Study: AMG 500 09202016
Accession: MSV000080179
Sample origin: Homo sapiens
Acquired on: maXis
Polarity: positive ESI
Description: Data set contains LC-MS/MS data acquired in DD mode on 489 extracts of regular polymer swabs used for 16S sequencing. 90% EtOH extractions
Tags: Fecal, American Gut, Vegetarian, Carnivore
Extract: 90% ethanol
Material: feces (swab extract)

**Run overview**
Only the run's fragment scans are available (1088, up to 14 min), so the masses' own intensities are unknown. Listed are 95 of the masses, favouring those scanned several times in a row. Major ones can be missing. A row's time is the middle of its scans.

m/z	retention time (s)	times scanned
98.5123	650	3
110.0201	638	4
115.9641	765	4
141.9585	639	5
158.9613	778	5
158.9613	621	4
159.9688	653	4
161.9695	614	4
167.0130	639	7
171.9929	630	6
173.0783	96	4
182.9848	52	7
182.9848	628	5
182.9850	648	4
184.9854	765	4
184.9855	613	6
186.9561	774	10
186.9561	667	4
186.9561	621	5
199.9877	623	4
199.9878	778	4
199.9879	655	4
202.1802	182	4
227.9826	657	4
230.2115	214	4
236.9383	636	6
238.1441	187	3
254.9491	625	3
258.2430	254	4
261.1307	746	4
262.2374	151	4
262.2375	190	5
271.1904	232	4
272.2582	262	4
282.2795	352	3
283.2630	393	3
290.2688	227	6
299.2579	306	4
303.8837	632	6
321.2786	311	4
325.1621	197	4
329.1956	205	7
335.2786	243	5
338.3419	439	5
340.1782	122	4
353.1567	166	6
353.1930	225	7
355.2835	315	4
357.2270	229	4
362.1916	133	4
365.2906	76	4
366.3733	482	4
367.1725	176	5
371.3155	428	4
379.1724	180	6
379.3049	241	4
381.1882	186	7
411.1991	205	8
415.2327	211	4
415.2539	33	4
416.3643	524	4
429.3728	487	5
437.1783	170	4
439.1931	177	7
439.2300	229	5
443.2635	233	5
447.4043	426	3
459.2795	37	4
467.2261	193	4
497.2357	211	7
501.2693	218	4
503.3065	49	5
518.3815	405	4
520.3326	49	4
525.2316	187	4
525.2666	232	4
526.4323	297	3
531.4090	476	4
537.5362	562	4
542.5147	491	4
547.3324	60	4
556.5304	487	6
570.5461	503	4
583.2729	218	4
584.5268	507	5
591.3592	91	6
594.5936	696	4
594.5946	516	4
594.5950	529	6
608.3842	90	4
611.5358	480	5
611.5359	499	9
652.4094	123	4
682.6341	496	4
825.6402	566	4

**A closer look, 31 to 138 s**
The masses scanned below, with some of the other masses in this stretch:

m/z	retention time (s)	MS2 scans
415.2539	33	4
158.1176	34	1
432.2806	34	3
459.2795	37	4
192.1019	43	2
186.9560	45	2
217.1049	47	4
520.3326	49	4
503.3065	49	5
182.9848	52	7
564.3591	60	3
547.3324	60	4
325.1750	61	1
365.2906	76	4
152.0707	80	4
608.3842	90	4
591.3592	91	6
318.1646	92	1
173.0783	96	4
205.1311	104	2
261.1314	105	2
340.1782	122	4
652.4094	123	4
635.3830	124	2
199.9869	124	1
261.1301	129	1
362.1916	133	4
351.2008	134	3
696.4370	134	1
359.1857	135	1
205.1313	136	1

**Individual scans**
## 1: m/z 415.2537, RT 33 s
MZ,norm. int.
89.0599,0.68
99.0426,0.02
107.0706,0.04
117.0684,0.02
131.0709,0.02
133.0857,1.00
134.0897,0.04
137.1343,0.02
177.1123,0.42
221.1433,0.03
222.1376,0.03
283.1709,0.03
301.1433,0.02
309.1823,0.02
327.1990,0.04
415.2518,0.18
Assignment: [M+H]+ of C18H38O10, probably Nonaethylene glycol, OCCOCCOCCOCCOCCOCCOCCOCCOCCO. (p = 0.89).
Chance of each structure for C18H38O10 [M+H]+: Nonaethylene glycol, OCCOCCOCCOCCOCCOCCOCCOCCOCCO, p=0.89; other, p=0.11
Peak formulas, by exact mass: m/z 415.2518 precursor; m/z 177.1123 C8H17O4+ (*CCOCCOCCOCCO); m/z 133.0857 C6H13O3+ (*CCOCCOCCO); m/z 89.0599 C4H9O2+ (*CCOCCO)

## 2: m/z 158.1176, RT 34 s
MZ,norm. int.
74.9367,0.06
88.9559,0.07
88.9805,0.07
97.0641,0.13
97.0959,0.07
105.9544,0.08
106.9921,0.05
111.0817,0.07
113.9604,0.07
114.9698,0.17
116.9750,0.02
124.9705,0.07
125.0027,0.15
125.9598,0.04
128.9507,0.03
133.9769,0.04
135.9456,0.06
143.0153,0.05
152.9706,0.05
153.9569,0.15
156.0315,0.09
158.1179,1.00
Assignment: Ion formula probably C8H16NO2+.

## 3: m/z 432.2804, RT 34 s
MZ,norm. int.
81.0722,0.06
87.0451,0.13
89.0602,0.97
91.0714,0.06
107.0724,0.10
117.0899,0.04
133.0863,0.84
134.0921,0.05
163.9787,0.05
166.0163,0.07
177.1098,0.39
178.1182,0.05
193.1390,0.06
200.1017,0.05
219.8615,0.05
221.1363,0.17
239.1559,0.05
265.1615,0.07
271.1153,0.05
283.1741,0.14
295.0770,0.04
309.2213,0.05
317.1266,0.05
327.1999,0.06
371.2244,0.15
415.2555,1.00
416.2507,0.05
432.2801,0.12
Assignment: Appears at about the same time as scan 1, and the two masses fit one molecule, C18H38O10, as [M+H]+ there and [M+NH4]+ here. [M+NH4]+ of C18H38O10, probably Nonaethylene glycol, OCCOCCOCCOCCOCCOCCOCCOCCOCCO. (p = 0.83).
Chance of each structure for C18H38O10 [M+NH4]+: Nonaethylene glycol, OCCOCCOCCOCCOCCOCCOCCOCCOCCO, p=0.83; other, p=0.17
Peak formulas, by exact mass: m/z 432.2801 precursor; m/z 416.2507 C17H38NO10+ loss of CH4; m/z 415.2555 C18H39O10+ loss of NH3; m/z 327.1999 C14H31O8+ (*OCCOCCOCCOCCOCCOCCOCCO); m/z 283.1741 C12H27O7+ (*OCCOCCOCCOCCOCCOCCO); m/z 133.0863 C6H13O3+ (*CCOCCOCCO); m/z 89.0602 C4H9O2+ (*CCOCCO); m/z 87.0451 C4H7O2+

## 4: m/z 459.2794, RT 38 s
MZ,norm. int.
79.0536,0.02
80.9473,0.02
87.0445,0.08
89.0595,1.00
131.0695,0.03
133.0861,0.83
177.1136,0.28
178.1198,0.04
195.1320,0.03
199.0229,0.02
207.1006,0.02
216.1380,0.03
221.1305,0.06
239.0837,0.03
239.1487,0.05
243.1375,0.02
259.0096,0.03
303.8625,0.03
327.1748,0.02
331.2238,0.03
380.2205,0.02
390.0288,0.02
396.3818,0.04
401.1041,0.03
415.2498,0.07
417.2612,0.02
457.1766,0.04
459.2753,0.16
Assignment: [M+H]+ of C20H42O11, probably decaethylene glycol, OCCOCCOCCOCCOCCOCCOCCOCCOCCOCCO. (p = 0.87).
Chance of each structure for C20H42O11 [M+H]+: decaethylene glycol, OCCOCCOCCOCCOCCOCCOCCOCCOCCOCCO, p=0.87; other, p=0.13
Peak formulas, by exact mass: m/z 459.2753 precursor; m/z 239.1487 C10H23O6+ (*OCCOCCOCCOCCOCCO); m/z 133.0861 C6H13O3+ (*CCOCCOCCO); m/z 89.0595 C4H9O2+ (*CCOCCO); m/z 87.0445 C4H7O2+

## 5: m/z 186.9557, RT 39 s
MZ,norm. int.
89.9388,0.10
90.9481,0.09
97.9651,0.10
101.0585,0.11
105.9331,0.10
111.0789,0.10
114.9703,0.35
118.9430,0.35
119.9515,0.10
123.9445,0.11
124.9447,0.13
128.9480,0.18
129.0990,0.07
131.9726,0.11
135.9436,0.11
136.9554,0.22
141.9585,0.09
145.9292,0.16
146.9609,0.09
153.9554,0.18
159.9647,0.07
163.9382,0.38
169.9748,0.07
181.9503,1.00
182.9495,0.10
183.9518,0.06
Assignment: Likely inorganic or metal-containing ion. (p = 0.80)

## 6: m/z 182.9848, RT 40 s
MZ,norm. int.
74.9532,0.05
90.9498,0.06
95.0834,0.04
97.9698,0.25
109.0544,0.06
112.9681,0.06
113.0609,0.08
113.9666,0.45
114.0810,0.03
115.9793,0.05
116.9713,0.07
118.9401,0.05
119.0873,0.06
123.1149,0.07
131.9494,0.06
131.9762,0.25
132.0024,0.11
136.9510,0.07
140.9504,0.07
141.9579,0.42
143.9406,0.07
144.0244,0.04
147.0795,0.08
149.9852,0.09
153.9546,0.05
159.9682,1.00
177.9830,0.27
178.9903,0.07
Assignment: Likely inorganic or metal-containing ion. (p = 0.80)

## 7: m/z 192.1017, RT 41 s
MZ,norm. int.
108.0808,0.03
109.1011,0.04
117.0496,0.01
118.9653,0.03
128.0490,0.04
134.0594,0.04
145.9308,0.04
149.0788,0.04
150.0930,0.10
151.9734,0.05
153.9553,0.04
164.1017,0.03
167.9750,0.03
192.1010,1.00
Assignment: The ion is C11H14NO2+.

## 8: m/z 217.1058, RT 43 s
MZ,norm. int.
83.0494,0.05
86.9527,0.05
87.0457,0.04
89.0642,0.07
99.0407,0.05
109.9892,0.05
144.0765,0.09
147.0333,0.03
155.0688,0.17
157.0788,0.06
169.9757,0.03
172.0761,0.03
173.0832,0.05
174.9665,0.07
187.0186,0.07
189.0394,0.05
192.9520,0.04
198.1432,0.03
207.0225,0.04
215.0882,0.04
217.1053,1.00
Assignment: Ion formula probably C10H17O5+. This scan alone may not settle the call.

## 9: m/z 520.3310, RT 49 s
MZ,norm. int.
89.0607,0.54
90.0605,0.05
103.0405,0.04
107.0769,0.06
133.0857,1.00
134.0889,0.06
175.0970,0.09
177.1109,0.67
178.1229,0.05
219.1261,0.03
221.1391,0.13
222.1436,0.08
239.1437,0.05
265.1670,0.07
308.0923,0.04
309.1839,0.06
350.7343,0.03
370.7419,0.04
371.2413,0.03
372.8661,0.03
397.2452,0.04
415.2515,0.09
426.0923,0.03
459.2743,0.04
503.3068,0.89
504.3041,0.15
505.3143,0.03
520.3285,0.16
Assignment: [M+NH4]+ of C22H46O12, probably undecaethylene glycol, OCCOCCOCCOCCOCCOCCOCCOCCOCCOCCOCCO. (p = 0.83). Class: Organooxygen compounds.
Chance of each structure for C22H46O12 [M+NH4]+: undecaethylene glycol, OCCOCCOCCOCCOCCOCCOCCOCCOCCOCCOCCO, p=0.83; other, p=0.17
Peak formulas, by exact mass: m/z 520.3285 precursor; m/z 504.3041 C21H46NO12+ loss of CH4; m/z 503.3068 C22H47O12+ loss of NH3; m/z 415.2515 C18H39O10+ (*OCCOCCOCCOCCOCCOCCOCCOCCOCCO); m/z 239.1437 C17H19O+; m/z 221.1391 C10H21O5+ (*CCOCCOCCOCCOCCO); m/z 178.1229 C11H16NO+; m/z 175.0970 C8H15O4+; m/z 133.0857 C6H13O3+ (*CCOCCOCCO); m/z 89.0607 C4H9O2+ (*CCOCCO)

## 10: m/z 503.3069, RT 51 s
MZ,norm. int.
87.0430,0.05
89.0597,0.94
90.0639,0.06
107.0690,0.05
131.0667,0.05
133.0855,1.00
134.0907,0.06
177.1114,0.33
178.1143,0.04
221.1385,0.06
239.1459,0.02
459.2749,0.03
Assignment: Elutes with scan 9, and the two masses fit one molecule, C22H46O12, as [M+NH4]+ there and [M+H]+ here. undecaethylene glycol, C22H46O12, [M+H]+, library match (level 2). SMILES OCCOCCOCCOCCOCCOCCOCCOCCOCCOCCOCCO.
Peak formulas, by exact mass: m/z 221.1385 C10H21O5+ (*CCOCCOCCOCCOCCO); m/z 177.1114 C8H17O4+ (*CCOCCOCCOCCO); m/z 133.0855 C6H13O3+ (*CCOCCOCCO); m/z 89.0597 C4H9O2+ (*CCOCCO); m/z 87.0430 C4H7O2+

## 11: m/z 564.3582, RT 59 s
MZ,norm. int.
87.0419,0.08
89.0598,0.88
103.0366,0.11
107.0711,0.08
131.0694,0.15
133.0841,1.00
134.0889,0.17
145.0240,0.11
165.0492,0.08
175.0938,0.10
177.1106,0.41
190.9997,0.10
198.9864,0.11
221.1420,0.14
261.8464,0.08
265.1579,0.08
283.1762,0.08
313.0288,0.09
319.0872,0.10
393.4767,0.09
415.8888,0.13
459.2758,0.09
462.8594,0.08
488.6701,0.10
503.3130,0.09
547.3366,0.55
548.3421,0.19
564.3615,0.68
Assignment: The ion is C24H54NO13+. This scan alone may not settle the call.

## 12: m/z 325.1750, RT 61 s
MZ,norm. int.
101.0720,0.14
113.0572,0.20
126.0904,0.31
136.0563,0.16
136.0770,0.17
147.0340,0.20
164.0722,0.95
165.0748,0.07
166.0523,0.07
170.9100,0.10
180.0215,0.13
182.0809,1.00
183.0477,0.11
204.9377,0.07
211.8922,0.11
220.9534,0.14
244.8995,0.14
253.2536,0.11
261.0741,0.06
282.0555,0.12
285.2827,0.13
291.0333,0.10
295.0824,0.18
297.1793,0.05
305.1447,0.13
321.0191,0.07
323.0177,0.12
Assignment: Ion formula probably C16H25N2O5+. This scan alone may not settle the call.

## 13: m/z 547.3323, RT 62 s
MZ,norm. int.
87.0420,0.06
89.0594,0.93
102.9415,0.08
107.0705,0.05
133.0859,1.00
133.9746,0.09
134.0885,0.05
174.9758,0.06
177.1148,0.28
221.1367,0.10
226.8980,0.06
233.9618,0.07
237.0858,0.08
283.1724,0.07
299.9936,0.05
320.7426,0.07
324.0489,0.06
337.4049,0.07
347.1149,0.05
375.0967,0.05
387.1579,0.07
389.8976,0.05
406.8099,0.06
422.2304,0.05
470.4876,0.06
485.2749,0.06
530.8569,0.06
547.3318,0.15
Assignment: [M+H]+ of C24H50O13, probably dodecaethylene glycol, OCCOCCOCCOCCOCCOCCOCCOCCOCCOCCOCCOCCO. (p = 0.83). Class: Organooxygen compounds.
Chance of each structure for C24H50O13 [M+H]+: dodecaethylene glycol, OCCOCCOCCOCCOCCOCCOCCOCCOCCOCCOCCOCCO, p=0.83; OCCOCCOCCOCCOCCOCCCCOCCOCCOCCOCCOCCOO, p=0.05; other, p=0.12
Peak formulas, by exact mass: m/z 547.3318 precursor; m/z 133.0859 C6H13O3+ (*CCOCCOCCO); m/z 107.0705 C4H11O3+ (*OCCOCCO); m/z 89.0594 C4H9O2+ (*CCOCCO)

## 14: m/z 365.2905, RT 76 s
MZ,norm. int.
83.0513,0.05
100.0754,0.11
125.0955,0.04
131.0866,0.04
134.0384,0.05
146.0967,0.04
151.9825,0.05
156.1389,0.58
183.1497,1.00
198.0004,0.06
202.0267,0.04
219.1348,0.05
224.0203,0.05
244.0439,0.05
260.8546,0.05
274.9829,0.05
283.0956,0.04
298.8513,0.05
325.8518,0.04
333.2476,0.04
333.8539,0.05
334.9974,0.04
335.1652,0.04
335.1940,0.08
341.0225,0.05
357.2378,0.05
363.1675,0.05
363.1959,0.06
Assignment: The ion is C20H37N4O2+. This scan alone may not settle the call. (p = 0.95).
Peak formulas, by exact mass: m/z 183.1497 C10H19N2O+; m/z 156.1389 C9H18NO+; m/z 146.0967 C10H12N+; m/z 125.0955 C8H13O+; m/z 100.0754 C5H10NO+

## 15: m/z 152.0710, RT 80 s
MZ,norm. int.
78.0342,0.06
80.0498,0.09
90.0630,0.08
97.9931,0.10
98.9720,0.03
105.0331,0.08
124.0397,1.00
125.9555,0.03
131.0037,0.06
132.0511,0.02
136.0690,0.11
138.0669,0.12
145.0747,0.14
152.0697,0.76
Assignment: Ion formula probably C8H10NO2+. (p = 0.52).
Peak formulas, by exact mass: m/z 152.0697 precursor; m/z 124.0397 C6H6NO2+ loss of C2H4; m/z 105.0331 C7H5O+ loss of CH5NO; m/z 80.0498 C5H6N+ loss of C3H4O2; m/z 78.0342 C5H4N+ loss of C3H6O2

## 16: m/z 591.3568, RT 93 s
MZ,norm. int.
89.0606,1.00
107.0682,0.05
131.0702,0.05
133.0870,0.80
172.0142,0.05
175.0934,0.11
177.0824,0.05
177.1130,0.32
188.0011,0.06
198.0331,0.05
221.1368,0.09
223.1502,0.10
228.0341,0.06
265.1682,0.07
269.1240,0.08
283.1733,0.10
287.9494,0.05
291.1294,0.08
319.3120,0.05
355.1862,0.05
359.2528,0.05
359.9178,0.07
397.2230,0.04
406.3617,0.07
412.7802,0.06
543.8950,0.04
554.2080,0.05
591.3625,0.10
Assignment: [M+H]+ of C26H54O14, probably HO-PEG13-OH, OCCOCCOCCOCCOCCOCCOCCOCCOCCOCCOCCOCCOCCO. (p = 0.83).
Chance of each structure for C26H54O14 [M+H]+: HO-PEG13-OH, OCCOCCOCCOCCOCCOCCOCCOCCOCCOCCOCCOCCOCCO, p=0.83; other, p=0.17
Peak formulas, by exact mass: m/z 591.3625 precursor; m/z 283.1733 C12H27O7+ (*OCCOCCOCCOCCOCCOCCO); m/z 269.1240 C10H21O8+; m/z 221.1368 C10H21O5+ (*CCOCCOCCOCCOCCO); m/z 177.1130 C8H17O4+ (*CCOCCOCCOCCO); m/z 131.0702 C6H11O3+; m/z 89.0606 C4H9O2+ (*CCOCCO)

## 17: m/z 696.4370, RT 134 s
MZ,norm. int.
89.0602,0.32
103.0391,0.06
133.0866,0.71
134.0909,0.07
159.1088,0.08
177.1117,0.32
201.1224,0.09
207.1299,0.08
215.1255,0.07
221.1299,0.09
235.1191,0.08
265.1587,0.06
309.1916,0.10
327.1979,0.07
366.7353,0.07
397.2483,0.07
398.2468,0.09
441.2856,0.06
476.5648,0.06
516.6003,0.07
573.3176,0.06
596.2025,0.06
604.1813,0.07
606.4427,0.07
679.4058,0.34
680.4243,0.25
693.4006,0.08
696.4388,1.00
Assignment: Tentatively HO-PEG15-OH, OCCOCCOCCOCCOCCOCCOCCOCCOCCOCCOCCOCCOCCOCCOCCO or a related isomer (C30H62O16, [M+NH4]+). This scan alone may not settle the call. (p = 0.69).
Chance of each structure for C30H62O16 [M+NH4]+: HO-PEG15-OH, OCCOCCOCCOCCOCCOCCOCCOCCOCCOCCOCCOCCOCCOCCOCCO, p=0.28; other, p=0.72
Peak formulas, by exact mass: m/z 696.4388 precursor; m/z 309.1916 C14H29O7+; m/z 265.1587 C19H21O+; m/z 235.1191 C10H19O6+; m/z 177.1117 C8H17O4+; m/z 133.0866 C6H13O3+; m/z 103.0391 C4H7O3+; m/z 89.0602 C4H9O2+

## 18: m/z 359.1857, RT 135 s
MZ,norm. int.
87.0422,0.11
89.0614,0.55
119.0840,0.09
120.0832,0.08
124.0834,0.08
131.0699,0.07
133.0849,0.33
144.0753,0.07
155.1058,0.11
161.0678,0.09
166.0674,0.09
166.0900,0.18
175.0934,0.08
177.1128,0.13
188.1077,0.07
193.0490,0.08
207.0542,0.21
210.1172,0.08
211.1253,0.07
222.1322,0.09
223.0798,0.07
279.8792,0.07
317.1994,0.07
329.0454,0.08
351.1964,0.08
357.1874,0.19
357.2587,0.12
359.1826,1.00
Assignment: Ion formula probably C21H27O5+.

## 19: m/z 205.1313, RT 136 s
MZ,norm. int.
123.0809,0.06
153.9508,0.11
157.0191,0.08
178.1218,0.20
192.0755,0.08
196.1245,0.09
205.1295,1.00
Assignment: The ion is C10H18N2NaO+. This ion alone may not settle the call.

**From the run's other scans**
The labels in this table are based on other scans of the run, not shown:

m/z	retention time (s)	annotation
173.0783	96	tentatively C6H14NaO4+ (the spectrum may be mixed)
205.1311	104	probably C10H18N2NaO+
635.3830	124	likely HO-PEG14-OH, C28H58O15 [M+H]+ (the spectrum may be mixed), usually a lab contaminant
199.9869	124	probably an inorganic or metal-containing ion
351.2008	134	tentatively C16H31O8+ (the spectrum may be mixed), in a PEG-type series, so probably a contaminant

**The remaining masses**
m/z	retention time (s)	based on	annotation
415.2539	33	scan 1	likely Nonaethylene glycol, C18H38O10 [M+H]+, usually a lab contaminant
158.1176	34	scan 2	tentatively C8H16NO2+
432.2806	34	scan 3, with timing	probably [M+NH4]+ of the molecule that gives 415.2539 (likely Nonaethylene glycol), usually a lab contaminant
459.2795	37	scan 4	likely decaethylene glycol, C20H42O11 [M+H]+, usually a lab contaminant
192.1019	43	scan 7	probably C11H14NO2+
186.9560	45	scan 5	probably an inorganic or metal-containing ion
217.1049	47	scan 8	tentatively C10H17O5+
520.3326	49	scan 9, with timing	probably [M+NH4]+ of the molecule that gives 503.3065 (putatively undecaethylene glycol), usually a lab contaminant
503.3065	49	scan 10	putatively undecaethylene glycol, C22H46O12 [M+H]+, usually a lab contaminant
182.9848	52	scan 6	probably an inorganic or metal-containing ion
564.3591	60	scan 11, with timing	probably [M+NH4]+ of the molecule that gives 547.3324 (likely dodecaethylene glycol), usually a lab contaminant
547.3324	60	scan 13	likely dodecaethylene glycol, C24H50O13 [M+H]+, usually a lab contaminant
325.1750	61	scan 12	tentatively C16H25N2O5+
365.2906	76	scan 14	probably C20H37N4O2+
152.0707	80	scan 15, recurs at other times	tentatively C8H10NO2+ (perhaps background, or a peak's tail)
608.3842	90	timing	probably [M+NH4]+ of the molecule that gives 591.3592 (likely HO-PEG13-OH), usually a lab contaminant
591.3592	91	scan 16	likely HO-PEG13-OH, C26H54O14 [M+H]+, usually a lab contaminant
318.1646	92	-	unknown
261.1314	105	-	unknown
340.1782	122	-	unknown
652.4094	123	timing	probably [M+NH4]+ of the molecule that gives 635.3830 (likely HO-PEG14-OH), usually a lab contaminant
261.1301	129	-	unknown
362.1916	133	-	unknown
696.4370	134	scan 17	tentatively HO-PEG15-OH or an isomer, C30H62O16 [M+NH4]+, usually a lab contaminant
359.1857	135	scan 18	tentatively C21H27O5+
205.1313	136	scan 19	probably C10H18N2NaO+

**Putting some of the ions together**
- At 33 s, 2 masses probably come from one molecule, likely Nonaethylene glycol (C18H38O10), usually a lab contaminant: 415.2539 [M+H]+ and 432.2806 [M+NH4]+.
- At 49 s, 2 masses probably come from one molecule, putatively undecaethylene glycol (C22H46O12), usually a lab contaminant: 503.3065 [M+H]+ and 520.3326 [M+NH4]+.
- At 60 s, 2 masses probably come from one molecule, likely dodecaethylene glycol (C24H50O13), usually a lab contaminant: 547.3324 [M+H]+ and 564.3591 [M+NH4]+.
- At 91 s, 2 masses probably come from one molecule, likely HO-PEG13-OH (C26H54O14), usually a lab contaminant: 591.3592 [M+H]+ and 608.3842 [M+NH4]+.
- At 124 s, 2 masses probably come from one molecule, likely HO-PEG14-OH (C28H58O15), usually a lab contaminant: 635.3830 [M+H]+ and 652.4094 [M+NH4]+.